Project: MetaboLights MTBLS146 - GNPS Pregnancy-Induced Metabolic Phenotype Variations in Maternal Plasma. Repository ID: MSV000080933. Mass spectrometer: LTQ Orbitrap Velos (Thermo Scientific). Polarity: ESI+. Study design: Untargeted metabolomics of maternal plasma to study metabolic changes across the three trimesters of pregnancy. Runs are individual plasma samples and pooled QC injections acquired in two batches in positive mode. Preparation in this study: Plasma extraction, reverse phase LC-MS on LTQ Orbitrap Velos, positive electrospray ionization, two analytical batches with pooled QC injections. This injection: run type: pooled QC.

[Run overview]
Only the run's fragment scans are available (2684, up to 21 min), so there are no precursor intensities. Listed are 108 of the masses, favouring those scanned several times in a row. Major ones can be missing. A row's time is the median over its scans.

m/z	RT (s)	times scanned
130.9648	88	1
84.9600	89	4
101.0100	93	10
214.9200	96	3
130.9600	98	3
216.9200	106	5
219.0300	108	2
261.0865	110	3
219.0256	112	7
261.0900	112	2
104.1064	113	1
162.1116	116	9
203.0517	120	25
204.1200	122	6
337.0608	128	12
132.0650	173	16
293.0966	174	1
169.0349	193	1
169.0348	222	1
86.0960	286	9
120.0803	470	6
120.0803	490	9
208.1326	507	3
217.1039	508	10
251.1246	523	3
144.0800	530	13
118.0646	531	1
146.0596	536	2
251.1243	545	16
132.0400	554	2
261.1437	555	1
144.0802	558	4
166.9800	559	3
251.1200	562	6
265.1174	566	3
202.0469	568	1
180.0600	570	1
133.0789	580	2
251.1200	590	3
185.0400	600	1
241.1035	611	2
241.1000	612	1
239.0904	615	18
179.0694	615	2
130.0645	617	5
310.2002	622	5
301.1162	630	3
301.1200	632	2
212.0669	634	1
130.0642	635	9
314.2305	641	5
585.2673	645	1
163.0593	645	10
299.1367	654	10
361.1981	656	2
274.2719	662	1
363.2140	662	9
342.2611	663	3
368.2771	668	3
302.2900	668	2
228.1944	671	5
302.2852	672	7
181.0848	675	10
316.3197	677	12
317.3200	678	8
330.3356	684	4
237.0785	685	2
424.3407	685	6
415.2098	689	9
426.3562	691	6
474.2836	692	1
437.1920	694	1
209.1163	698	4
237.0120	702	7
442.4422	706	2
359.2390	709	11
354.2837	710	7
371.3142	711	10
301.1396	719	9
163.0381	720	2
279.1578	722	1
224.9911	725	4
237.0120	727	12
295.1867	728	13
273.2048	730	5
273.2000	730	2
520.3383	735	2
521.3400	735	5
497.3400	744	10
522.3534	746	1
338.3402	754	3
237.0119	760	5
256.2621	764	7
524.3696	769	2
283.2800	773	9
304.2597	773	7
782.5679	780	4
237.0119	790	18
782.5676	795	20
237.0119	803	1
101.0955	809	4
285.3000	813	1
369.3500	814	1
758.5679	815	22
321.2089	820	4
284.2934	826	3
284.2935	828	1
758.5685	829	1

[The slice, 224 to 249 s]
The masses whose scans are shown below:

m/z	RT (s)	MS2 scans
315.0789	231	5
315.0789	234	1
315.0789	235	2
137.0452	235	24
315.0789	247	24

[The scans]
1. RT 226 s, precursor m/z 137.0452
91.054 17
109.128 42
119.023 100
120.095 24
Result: Tentative composition C5H5N4O+. A better scan would help confirm this. Much of the strong signal is not assigned to this ion.

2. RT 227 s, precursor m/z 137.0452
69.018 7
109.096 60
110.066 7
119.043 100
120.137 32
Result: Tentative composition C5H5N4O+. A better scan would help confirm this. Much of the strong signal is not assigned to this ion.

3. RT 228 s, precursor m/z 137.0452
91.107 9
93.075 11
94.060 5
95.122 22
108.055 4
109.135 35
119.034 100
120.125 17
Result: The ion is C5H5N4O+. A better scan would help confirm this. Confidence 0.93.
Assigned peaks: m/z 119.034 C5H3N4+ (loss of H2O)
Candidates for C5H4N4O [M+H]+, with the chance of each: Allopurinol, Oc1ncnc2n[nH]cc12 0.17 | 9-hydroxypurine, On1cnc2cncnc21 0.04 | Hypoxanthine, Oc1ncnc2nc[nH]c12 0.03 | 2-Hydroxypurine, O=c1ncc2[nH]cnc2[nH]1 0.03 | none of these 0.73

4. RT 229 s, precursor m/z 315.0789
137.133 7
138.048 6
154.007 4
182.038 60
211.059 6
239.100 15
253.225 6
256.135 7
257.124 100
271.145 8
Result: The ion is C10H16N2NaO8+. A better scan would help confirm this. Much of the strong signal is not assigned to this ion.

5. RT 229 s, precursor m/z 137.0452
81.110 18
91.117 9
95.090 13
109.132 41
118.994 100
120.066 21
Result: Tentative composition C4H9O5+. A better scan would help confirm this. Much of the strong signal is not assigned to this ion.

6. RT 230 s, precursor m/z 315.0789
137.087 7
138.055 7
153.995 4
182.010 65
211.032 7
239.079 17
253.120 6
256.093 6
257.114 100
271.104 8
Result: Tentative composition C10H16N2NaO8+. A better scan would help confirm this. Much of the strong signal is not assigned to this ion.

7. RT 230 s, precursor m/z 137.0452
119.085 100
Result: Tentative composition C4H9O5+. A better scan would help confirm this. Much of the strong signal is not assigned to this ion.

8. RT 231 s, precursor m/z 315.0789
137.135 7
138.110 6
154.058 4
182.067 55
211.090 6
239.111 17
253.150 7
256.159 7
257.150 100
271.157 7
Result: The ion is C10H16N2NaO8+. A better scan would help confirm this. Much of the strong signal is not assigned to this ion.

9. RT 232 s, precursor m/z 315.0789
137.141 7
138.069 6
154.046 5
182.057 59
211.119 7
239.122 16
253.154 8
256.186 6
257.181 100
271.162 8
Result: The ion is C10H16N2NaO8+. A better scan would help confirm this. Much of the strong signal is not assigned to this ion.

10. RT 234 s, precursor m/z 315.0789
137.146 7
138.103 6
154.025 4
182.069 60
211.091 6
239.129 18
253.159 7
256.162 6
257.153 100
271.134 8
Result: The ion is C10H16N2NaO8+. A better scan would help confirm this. Much of the strong signal is not assigned to this ion.

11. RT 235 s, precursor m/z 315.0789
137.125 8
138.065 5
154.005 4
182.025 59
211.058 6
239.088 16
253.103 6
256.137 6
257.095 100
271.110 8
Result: Tentative composition C10H16N2NaO8+. A better scan would help confirm this. Much of the strong signal is not assigned to this ion.

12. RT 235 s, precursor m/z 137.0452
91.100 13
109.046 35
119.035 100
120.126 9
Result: C5H5N4O+; most likely C5H4N4O as [M+H]+. No structure assigned. Confidence 0.74.
Assigned peaks: m/z 119.035 C5H3N4+ (loss of H2O)
Candidates for C5H4N4O [M+H]+, with the chance of each: Allopurinol, Oc1ncnc2n[nH]cc12 0.21 | 9-hydroxypurine, On1cnc2cncnc21 0.05 | Hypoxanthine, Oc1ncnc2nc[nH]c12 0.04 | 2-Hydroxypurine, O=c1ncc2[nH]cnc2[nH]1 0.04 | none of these 0.66

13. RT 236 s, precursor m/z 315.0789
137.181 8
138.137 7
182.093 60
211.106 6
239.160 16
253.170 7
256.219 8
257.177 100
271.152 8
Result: Tentative composition C10H16N2NaO8+. A better scan would help confirm this. Much of the strong signal is not assigned to this ion.

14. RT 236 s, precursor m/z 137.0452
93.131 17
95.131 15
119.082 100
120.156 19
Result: Tentative composition C4H9O5+. A better scan would help confirm this. Much of the strong signal is not assigned to this ion.

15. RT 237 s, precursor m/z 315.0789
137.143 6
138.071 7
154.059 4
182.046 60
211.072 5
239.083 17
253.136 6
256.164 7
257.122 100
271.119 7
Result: The ion is C10H16N2NaO8+. A better scan would help confirm this. Much of the strong signal is not assigned to this ion.

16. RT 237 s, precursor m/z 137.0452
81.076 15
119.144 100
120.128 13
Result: The ion is C5H5N4O+. A better scan would help confirm this. Much of the strong signal is not assigned to this ion.

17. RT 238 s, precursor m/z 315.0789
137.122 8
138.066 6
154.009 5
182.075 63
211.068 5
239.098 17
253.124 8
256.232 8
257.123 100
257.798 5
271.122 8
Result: Tentative composition C10H16N2NaO8+. A better scan would help confirm this. Much of the strong signal is not assigned to this ion.

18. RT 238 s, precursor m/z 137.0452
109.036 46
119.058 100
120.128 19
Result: The ion is C5H5N4O+. A better scan would help confirm this. Much of the strong signal is not assigned to this ion.

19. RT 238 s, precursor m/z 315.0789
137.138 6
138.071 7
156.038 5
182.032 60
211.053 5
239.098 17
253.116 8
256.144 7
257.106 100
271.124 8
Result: Tentative composition C10H16N2NaO8+. A better scan would help confirm this. Much of the strong signal is not assigned to this ion.

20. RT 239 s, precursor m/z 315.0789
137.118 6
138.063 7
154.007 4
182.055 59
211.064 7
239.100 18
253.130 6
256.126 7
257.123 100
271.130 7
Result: The ion is C10H16N2NaO8+. A better scan would help confirm this. Much of the strong signal is not assigned to this ion.

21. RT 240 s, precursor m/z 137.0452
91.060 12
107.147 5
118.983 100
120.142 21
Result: Tentative composition C4H9O5+. A better scan would help confirm this. Much of the strong signal is not assigned to this ion.

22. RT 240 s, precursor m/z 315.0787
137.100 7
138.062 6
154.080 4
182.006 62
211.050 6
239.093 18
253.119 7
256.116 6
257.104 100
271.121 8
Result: Tentative composition C10H16N2NaO8+. A better scan would help confirm this. Much of the strong signal is not assigned to this ion.

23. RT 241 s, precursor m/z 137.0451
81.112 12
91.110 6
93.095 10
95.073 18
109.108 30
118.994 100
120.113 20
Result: Tentative composition C4H9O5+. A better scan would help confirm this. Much of the strong signal is not assigned to this ion.

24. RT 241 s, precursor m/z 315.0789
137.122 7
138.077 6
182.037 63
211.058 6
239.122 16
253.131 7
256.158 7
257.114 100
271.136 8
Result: Tentative composition C10H16N2NaO8+. A better scan would help confirm this. Much of the strong signal is not assigned to this ion.

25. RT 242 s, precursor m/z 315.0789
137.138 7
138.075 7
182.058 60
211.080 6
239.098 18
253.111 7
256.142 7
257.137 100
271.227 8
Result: Tentative composition C10H16N2NaO8+. A better scan would help confirm this. Much of the strong signal is not assigned to this ion.

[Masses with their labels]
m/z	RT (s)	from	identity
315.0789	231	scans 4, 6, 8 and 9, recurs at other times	probably C10H16N2NaO8+ (the spectrum may be mixed) (perhaps background, or a peak's tail)
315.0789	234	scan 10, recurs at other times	probably C10H16N2NaO8+ (the spectrum may be mixed) (perhaps background, or a peak's tail)
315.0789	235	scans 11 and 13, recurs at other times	tentatively C10H16N2NaO8+ (the spectrum may be mixed) (perhaps background, or a peak's tail)
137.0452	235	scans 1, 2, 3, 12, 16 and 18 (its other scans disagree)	probably C5H4N4O [M+H]+
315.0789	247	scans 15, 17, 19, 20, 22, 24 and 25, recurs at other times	probably C10H16N2NaO8+ (the spectrum may be mixed) (perhaps background, or a peak's tail)